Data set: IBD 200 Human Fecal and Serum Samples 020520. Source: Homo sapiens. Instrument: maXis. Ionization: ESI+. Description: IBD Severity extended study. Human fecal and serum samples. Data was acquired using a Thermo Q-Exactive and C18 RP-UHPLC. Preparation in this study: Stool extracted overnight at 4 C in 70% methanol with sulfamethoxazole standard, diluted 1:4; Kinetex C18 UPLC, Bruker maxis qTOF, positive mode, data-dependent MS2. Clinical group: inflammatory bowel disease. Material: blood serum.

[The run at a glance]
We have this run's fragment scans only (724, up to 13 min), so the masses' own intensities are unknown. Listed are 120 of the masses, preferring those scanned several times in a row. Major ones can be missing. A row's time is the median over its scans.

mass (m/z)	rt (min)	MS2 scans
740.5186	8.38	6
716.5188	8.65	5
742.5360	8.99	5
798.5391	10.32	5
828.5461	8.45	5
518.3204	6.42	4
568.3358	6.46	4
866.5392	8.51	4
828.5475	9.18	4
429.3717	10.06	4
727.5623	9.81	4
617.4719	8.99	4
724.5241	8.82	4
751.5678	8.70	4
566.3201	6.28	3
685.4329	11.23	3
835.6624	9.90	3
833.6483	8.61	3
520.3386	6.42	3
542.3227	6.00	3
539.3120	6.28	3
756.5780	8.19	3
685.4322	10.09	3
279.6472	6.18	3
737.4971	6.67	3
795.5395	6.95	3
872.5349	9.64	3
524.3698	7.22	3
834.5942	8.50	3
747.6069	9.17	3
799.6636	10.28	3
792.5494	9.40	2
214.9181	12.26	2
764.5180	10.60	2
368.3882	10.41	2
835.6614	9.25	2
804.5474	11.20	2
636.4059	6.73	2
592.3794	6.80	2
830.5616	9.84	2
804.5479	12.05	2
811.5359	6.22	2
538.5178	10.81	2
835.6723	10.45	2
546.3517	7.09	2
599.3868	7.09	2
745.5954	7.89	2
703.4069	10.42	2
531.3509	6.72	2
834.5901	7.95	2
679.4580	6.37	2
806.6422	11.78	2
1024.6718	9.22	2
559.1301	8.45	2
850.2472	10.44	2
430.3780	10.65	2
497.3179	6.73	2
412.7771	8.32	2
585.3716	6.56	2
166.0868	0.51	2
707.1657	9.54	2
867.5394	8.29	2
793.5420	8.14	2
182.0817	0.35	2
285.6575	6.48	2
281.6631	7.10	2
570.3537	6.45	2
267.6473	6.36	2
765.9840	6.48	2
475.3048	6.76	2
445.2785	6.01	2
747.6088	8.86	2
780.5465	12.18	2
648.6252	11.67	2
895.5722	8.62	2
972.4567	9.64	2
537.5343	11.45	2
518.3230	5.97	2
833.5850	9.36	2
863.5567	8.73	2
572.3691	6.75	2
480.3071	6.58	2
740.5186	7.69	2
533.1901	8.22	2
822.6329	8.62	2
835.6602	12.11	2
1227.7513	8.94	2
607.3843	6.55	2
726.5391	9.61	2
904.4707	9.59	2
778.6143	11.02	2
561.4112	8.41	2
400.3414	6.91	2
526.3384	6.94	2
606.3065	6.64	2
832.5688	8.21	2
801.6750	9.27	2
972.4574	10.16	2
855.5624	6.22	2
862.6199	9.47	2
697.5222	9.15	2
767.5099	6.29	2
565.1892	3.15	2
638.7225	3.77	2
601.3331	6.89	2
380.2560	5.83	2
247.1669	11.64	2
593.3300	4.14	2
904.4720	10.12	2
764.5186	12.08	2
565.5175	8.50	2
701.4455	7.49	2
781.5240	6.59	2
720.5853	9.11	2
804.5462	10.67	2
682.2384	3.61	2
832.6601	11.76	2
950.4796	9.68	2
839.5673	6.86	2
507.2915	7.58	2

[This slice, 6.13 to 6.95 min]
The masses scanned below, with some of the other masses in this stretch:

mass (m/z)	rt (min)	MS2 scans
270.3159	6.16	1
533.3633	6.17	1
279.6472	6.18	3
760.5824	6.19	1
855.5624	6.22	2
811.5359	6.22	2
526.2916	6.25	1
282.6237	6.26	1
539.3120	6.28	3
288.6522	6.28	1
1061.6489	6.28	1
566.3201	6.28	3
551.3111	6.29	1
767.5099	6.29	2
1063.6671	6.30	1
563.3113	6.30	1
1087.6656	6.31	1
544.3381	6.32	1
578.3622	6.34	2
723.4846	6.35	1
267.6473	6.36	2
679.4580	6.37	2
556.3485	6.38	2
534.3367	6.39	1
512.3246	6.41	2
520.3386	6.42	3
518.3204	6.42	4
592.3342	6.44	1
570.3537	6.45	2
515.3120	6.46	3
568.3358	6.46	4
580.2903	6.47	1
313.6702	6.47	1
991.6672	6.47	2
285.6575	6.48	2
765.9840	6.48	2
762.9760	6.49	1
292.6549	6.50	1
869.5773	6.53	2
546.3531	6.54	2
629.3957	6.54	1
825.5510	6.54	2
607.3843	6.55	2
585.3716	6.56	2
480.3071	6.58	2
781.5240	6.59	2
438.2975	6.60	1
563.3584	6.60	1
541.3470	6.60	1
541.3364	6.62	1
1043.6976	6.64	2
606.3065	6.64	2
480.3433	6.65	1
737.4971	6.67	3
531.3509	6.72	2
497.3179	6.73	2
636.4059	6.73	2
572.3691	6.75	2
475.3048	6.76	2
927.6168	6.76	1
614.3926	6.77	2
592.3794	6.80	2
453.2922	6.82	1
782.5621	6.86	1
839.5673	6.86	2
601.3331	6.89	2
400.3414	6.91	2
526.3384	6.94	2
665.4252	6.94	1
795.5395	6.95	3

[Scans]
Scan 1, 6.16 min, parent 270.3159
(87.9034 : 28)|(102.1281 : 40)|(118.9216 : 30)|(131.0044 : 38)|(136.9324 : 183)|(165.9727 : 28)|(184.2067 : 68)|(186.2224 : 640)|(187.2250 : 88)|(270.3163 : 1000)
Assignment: The ion is C18H40N+. Class: Organonitrogen compounds.
Peak assignments:
102.1281: C6H16N+
184.2067: C12H26N+ (loss of C6H14)
186.2224: C12H28N+ (loss of C6H12)
270.3163: C18H40N+ (precursor)

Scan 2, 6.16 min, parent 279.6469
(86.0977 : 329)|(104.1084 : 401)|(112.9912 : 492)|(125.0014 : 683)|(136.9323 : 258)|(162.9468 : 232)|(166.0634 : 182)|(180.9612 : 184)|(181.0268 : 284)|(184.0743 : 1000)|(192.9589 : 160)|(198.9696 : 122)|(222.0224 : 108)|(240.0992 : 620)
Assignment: No annotation.

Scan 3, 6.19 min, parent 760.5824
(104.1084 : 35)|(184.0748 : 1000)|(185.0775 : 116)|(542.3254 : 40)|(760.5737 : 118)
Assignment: Likely the lipid PC 34:1 (C42H82NO8P, [M+H]+).

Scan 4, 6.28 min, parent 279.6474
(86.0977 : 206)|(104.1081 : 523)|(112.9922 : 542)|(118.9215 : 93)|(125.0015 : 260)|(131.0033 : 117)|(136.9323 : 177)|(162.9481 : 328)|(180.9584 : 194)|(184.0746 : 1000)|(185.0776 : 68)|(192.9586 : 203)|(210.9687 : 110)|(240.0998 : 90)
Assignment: No annotation.

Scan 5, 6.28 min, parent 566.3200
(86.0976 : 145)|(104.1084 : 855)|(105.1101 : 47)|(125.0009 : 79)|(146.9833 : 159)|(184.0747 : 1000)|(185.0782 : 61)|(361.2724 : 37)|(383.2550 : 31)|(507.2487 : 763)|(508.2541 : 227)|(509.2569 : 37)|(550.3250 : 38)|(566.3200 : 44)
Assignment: The ion is C28H50NNaO7P+. Class: Glycerophospholipids.
Peak assignments:
86.0976: C5H12N+
104.1084: C5H14NO+
146.9833: C2H5NaO4P+

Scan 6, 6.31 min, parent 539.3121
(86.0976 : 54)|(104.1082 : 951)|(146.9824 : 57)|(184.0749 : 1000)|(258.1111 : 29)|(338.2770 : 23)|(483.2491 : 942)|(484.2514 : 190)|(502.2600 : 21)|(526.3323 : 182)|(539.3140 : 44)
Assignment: Fragments with one fitting formula: 104.1082 C5H14NO+, 86.0976 C5H12N+.

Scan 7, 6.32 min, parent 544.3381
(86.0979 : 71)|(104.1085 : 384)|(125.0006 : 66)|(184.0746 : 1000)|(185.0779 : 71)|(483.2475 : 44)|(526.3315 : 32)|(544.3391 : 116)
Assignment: Level 3: LPC 20:4 | C28H50NO7P | [M+H]+. Double-bond position and branching are not determined.
Peak assignments:
86.0979: C5H12N+
104.1085: C5H14NO+
125.0006: C2H6O4P+
544.3391: C28H51NO7P+ (precursor)

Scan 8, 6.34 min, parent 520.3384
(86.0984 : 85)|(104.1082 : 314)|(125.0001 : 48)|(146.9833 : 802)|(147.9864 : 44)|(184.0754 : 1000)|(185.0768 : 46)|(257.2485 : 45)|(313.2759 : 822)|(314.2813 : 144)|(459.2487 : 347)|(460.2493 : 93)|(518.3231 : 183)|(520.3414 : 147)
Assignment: The ion is C26H51NO7P+. Class: Glycerophospholipids.
Peak assignments:
104.1082: C5H14NO+
125.0001: C2H6O4P+
257.2485: C16H33O2+
313.2759: C19H37O3+
520.3414: C26H51NO7P+ (precursor)

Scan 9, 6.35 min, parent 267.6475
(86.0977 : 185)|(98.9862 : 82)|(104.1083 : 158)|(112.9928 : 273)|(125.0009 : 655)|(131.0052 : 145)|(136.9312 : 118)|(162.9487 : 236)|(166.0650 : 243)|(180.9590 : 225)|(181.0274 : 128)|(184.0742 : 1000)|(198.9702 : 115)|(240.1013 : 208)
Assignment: Unassigned.

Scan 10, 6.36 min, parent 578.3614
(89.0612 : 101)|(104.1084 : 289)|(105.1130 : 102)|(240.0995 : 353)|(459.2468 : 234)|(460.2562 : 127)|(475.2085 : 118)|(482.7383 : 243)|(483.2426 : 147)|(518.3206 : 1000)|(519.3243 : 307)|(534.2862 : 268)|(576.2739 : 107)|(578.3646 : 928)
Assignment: Fragments with one fitting formula: 104.1084 C5H14NO+, 89.0612 C4H9O2+.

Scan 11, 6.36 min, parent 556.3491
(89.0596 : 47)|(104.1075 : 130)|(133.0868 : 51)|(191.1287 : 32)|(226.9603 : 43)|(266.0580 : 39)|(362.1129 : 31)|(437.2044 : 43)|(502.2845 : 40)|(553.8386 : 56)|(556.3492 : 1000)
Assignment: Fragments with one fitting formula: 104.1075 C5H14NO+, 89.0596 C4H9O2+.

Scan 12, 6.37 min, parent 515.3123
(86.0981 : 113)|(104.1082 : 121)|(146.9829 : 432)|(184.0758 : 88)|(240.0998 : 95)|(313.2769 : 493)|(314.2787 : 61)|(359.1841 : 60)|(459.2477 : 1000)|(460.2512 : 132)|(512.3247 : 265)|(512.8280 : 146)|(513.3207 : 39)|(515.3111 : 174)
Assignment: Fragments with one fitting formula: 104.1082 C5H14NO+, 86.0981 C5H12N+.

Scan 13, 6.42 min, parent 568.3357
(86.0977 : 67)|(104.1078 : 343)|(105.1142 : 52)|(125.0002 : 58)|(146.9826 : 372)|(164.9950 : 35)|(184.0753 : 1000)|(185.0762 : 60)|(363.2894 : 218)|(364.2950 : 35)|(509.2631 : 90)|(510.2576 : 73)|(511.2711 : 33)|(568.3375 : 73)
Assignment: Tentative composition C28H52NNaO7P+. Class: Glycerophospholipids. A better scan would help confirm this.
Peak assignments:
86.0977: C5H12N+
104.1078: C5H14NO+
146.9826: C2H5NaO4P+
363.2894: C21H40NaO3+
568.3375: C28H52NNaO7P+ (precursor)

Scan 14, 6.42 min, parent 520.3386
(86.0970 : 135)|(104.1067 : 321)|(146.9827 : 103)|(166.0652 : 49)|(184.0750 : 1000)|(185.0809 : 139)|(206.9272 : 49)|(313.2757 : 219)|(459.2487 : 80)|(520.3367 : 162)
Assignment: A weak lead: LPC 18:2, C26H50NO7P, [M+H]+.
Peak assignments:
86.0970: C5H12N+
166.0652: C5H13NO3P+
313.2757: C19H37O3+

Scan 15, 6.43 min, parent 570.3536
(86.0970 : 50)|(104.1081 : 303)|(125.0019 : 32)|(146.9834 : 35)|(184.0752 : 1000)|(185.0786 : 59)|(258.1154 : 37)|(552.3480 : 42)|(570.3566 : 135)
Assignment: C30H53NO7P+; most likely C30H52NO7P as [M+H]+. No structure assigned. Class: Glycerophospholipids. A better scan would help confirm this.
Peak assignments:
86.0970: C5H12N+
104.1081: C5H14NO+
552.3480: C30H51NO6P+ (loss of H2O)
570.3566: C30H53NO7P+ (precursor)

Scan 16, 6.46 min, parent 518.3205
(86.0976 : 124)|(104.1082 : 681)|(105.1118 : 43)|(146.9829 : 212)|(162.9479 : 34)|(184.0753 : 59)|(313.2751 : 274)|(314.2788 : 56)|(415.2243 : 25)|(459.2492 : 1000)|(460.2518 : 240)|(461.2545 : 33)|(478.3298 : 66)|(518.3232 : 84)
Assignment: The ion is C24H50NNaO7P+. Class: Glycerophospholipids.
Peak assignments:
86.0976: C5H12N+
104.1082: C5H14NO+
146.9829: C2H5NaO4P+
313.2751: C19H37O3+
518.3232: C24H50NNaO7P+ (precursor)

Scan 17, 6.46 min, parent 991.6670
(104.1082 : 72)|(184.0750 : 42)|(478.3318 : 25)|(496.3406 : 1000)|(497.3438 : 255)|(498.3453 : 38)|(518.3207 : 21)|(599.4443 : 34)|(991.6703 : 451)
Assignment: The ion is C48H101N2O14P2+. Class: Glycerophospholipids.
Peak assignments:
104.1082: C5H14NO+
991.6703: C48H101N2O14P2+ (precursor)

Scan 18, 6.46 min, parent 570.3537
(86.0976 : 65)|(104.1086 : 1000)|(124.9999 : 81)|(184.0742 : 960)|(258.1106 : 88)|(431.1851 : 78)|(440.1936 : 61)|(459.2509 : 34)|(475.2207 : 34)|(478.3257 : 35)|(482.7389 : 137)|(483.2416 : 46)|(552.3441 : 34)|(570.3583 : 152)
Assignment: Level 3: LPC 22:5 | C30H52NO7P | [M+H]+. Double-bond position and branching are not determined.
Peak assignments:
86.0976: C5H12N+
104.1086: C5H14NO+
124.9999: C2H6O4P+
570.3583: C30H53NO7P+ (precursor)

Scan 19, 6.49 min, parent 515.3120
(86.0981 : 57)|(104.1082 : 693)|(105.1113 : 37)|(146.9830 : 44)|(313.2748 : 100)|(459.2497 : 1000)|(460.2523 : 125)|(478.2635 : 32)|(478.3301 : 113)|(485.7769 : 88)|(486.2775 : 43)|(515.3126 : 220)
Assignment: Fragments with one fitting formula: 104.1082 C5H14NO+, 86.0981 C5H12N+.

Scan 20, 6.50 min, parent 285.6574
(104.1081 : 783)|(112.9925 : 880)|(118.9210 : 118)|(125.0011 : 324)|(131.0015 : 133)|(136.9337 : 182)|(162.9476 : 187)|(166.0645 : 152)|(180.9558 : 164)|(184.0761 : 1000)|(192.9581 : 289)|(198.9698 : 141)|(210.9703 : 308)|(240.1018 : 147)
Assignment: No confident match or formula.

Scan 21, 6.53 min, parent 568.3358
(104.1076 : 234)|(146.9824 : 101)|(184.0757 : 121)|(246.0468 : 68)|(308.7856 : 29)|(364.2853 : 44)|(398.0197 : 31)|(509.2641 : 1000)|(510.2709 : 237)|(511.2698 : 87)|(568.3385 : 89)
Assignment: Tentative composition C28H52NNaO7P+.

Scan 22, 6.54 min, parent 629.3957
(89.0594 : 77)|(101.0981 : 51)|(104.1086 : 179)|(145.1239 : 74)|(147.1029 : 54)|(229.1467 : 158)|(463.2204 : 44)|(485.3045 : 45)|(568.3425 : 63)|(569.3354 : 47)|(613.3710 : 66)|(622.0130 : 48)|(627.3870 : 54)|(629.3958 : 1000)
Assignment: Fragments with one fitting formula: 145.1239 C8H17O2+, 104.1086 C5H14NO+, 101.0981 C6H13O+.

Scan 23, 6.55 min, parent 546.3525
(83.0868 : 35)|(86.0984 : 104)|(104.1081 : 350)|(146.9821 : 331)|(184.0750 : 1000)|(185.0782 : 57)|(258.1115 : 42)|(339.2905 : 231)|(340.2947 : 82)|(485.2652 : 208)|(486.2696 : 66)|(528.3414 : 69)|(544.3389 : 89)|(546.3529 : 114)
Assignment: A weak lead: LPC 20:3, C28H52NO7P, [M+H]+.
Peak assignments:
104.1081: C5H14NO+
258.1115: C8H21NO6P+
339.2905: C21H39O3+

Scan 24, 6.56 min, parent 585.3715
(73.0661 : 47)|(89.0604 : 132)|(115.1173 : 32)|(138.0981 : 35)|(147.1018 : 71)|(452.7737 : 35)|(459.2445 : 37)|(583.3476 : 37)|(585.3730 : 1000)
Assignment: Fragments with one fitting formula: 89.0604 C4H9O2+, 73.0661 C4H9O+.

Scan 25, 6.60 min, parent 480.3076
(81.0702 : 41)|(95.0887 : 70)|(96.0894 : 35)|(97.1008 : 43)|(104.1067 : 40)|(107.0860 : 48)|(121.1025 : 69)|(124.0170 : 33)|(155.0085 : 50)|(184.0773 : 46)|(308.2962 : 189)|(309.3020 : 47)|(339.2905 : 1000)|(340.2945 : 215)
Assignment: lysophosphatidylethanolamine; LPE 18:1; C23H46NO7P; [M+H]+.
Peak assignments:
81.0702: C6H9+
107.0860: C8H11+
121.1025: C9H13+
308.2962: C20H38NO+
339.2905: C21H39O3+

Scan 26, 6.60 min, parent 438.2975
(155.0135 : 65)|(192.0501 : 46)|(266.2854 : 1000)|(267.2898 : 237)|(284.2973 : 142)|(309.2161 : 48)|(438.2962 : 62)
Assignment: C21H45NO6P+; most likely C21H44NO6P as [M+H]+. No structure assigned. Class: Glycerophospholipids.
Peak assignments:
266.2854: C18H36N+
284.2973: C18H38NO+

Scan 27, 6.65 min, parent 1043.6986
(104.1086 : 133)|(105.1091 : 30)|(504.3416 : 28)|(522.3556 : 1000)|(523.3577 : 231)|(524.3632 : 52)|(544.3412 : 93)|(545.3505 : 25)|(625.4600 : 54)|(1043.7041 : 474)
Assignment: The ion is C52H105N2O14P2+. Some main peaks are unassigned, so the spectrum may be mixed.

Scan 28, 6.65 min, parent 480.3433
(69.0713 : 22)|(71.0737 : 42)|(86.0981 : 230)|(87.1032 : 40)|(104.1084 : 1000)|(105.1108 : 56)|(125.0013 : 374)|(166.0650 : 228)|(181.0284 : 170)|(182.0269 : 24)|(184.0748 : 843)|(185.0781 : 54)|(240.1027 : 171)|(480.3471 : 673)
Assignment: The ion is C24H51NO6P+. Class: Glycerophospholipids.
Peak assignments:
86.0981: C5H12N+
104.1084: C5H14NO+
125.0013: C2H6O4P+
166.0650: C5H13NO3P+
181.0284: C5H10O5P+
480.3471: C24H51NO6P+ (precursor)

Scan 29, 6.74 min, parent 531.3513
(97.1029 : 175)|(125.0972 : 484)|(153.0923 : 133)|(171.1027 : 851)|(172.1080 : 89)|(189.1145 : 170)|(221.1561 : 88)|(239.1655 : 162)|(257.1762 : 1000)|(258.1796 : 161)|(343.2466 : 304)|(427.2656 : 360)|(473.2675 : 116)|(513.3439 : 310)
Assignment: Tentative composition C28H51O9+.
Peak assignments:
97.1029: C7H13+
125.0972: C8H13O+
153.0923: C9H13O2+
171.1027: C9H15O3+
189.1145: C9H17O4+
221.1561: C14H21O2+
239.1655: C14H23O3+
257.1762: C14H25O4+
513.3439: C28H49O8+ (loss of H2O)
Candidates for C28H50O9 [M+H]+, with the chance of each:
CC(C)(CO)COC(=O)CCCCCCCC(=O)OCC(C)(C)COC(=O)CCCCCCCC(=O)O (in silico): 0.10
not listed: 0.90

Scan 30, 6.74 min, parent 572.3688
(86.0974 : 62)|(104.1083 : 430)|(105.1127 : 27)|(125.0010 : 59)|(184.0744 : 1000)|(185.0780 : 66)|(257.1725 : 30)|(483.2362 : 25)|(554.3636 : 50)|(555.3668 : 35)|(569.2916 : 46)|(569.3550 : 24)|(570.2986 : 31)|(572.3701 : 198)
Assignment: Fragments are those of a lysophosphatidylcholine. Mass fits LPC 22:4, C30H54NO7P, as [M+H]+. Double-bond position and branching are not determined.
Peak assignments:
86.0974: C5H12N+
104.1083: C5H14NO+
125.0010: C2H6O4P+
554.3636: C30H53NO6P+ (loss of H2O)
572.3701: C30H55NO7P+ (precursor)

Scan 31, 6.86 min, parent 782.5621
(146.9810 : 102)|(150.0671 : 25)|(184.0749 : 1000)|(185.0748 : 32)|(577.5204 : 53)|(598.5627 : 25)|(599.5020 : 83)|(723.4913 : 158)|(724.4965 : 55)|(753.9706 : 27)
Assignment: Tentative composition C42H82NNaO8P+.

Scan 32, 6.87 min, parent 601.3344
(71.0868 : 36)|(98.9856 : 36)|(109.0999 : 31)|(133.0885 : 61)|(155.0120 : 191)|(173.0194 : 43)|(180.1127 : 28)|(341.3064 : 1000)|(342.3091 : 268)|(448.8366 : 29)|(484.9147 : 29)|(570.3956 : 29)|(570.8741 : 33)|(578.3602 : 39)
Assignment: Likely the lipid LPI 18:0 (C27H53O12P, [M+H]+).
Peak assignments:
155.0120: C3H8O5P+
341.3064: C21H41O3+

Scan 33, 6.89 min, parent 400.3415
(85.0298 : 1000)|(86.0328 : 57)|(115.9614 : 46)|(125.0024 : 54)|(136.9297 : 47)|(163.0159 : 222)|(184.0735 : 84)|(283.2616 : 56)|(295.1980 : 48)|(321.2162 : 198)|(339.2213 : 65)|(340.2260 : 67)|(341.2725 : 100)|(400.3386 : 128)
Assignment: The ion is C23H46NO4+. Class: Fatty Acyls.
Peak assignments:
85.0298: C4H5O2+
341.2725: C20H37O4+ (loss of C3H9N)

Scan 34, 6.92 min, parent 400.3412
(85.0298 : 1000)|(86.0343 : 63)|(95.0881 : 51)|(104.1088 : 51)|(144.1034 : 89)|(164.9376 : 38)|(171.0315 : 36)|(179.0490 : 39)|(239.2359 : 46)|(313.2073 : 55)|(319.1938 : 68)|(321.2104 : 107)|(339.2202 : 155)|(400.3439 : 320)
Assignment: Tentative composition C23H46NO4+. Class: Fatty Acyls.
Peak assignments:
85.0298: C4H5O2+
104.1088: C5H14NO+
144.1034: C7H14NO2+
400.3439: C23H46NO4+ (precursor)

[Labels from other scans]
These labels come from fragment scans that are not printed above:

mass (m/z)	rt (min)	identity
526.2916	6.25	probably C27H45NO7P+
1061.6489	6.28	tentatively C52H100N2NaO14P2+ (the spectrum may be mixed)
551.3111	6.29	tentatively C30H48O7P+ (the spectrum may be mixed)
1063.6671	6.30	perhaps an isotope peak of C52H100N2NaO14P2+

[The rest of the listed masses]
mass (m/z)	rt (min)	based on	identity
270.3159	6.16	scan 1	C18H40N+
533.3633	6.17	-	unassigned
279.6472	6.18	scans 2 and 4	unassigned
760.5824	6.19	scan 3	likely PC 34:1, C42H82NO8P [M+H]+
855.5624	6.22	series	probably a PEG-type polymer or detergent, one of a series with steps of C2H4O
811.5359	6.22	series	probably a PEG-type polymer or detergent, one of a series with steps of C2H4O
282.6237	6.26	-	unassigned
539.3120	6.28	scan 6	unassigned
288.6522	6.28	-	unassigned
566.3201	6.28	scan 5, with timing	probably [M+Na]+ of the molecule that gives 544.3381 (LPC 20:4)
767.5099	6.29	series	probably a PEG-type polymer or detergent, one of a series with steps of C2H4O
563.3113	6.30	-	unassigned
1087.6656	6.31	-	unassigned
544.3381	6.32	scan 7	LPC 20:4, C28H50NO7P [M+H]+
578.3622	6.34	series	probably a PEG-type polymer or detergent, one of a series with steps of C2H4O
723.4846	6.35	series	probably a PEG-type polymer or detergent, one of a series with steps of C2H4O
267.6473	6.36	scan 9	unassigned
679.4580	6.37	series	probably a PEG-type polymer or detergent, one of a series with steps of C2H4O
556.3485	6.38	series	probably a PEG-type polymer or detergent, one of a series with steps of C2H4O
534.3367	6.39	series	probably a PEG-type polymer or detergent, one of a series with steps of C2H4O
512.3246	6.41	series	probably a PEG-type polymer or detergent, one of a series with steps of C2H4O
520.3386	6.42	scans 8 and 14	tentatively LPC 18:2, C26H50NO7P [M+H]+
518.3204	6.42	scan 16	C24H50NNaO7P+
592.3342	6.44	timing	probably [M+Na]+ of the molecule that gives 570.3537 (LPC 22:5)
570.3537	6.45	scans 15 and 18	LPC 22:5, C30H52NO7P [M+H]+
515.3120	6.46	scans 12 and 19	unassigned
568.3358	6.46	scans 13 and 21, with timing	probably [M+Na]+ of the molecule that gives 546.3531 (tentatively LPC 20:3)
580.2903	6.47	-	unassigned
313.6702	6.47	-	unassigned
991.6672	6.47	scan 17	C48H101N2O14P2+
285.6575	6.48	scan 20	unassigned
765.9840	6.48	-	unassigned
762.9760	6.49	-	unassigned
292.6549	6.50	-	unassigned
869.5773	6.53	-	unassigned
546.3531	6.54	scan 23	tentatively LPC 20:3, C28H52NO7P [M+H]+
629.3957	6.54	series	probably a PEG-type polymer or detergent, one of a series with steps of C2H4O
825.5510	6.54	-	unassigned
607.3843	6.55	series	probably a PEG-type polymer or detergent, one of a series with steps of C2H4O
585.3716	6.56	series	probably a PEG-type polymer or detergent, one of a series with steps of C2H4O
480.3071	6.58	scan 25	LPE 18:1, C23H46NO7P [M+H]+
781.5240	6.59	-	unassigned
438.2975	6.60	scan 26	probably C21H44NO6P [M+H]+
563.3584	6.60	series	probably a PEG-type polymer or detergent, one of a series with steps of C2H4O
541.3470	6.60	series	probably a PEG-type polymer or detergent, one of a series with steps of C2H4O
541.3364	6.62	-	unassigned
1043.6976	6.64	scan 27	probably C52H105N2O14P2+ (the spectrum may be mixed)
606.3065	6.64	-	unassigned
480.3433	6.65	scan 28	C24H51NO6P+
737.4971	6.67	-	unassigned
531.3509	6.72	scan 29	tentatively C28H51O9+
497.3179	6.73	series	probably a PEG-type polymer or detergent, one of a series with steps of C2H4O
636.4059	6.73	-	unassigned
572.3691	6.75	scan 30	LPC 22:4, C30H54NO7P [M+H]+
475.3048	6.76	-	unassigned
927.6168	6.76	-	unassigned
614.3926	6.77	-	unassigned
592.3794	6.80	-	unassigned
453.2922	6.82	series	probably a PEG-type polymer or detergent, one of a series with steps of C2H4O
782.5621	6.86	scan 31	tentatively C42H82NNaO8P+
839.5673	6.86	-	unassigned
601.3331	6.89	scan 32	likely LPI 18:0, C27H53O12P [M+H]+
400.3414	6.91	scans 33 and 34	C23H46NO4+
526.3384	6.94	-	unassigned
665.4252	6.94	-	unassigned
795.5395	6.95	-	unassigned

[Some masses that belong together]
- At 6.32 min, 2 masses probably come from one molecule, LPC 20:4 (C28H50NO7P): 544.3381 [M+H]+ and 566.3201 [M+Na]+.
- At 6.45 min, 2 masses probably come from one molecule, LPC 22:5 (C30H52NO7P): 570.3537 [M+H]+ and 592.3342 [M+Na]+.
- At 6.54 min, 2 masses probably come from one molecule, tentatively LPC 20:3 (C28H52NO7P): 546.3531 [M+H]+ and 568.3358 [M+Na]+.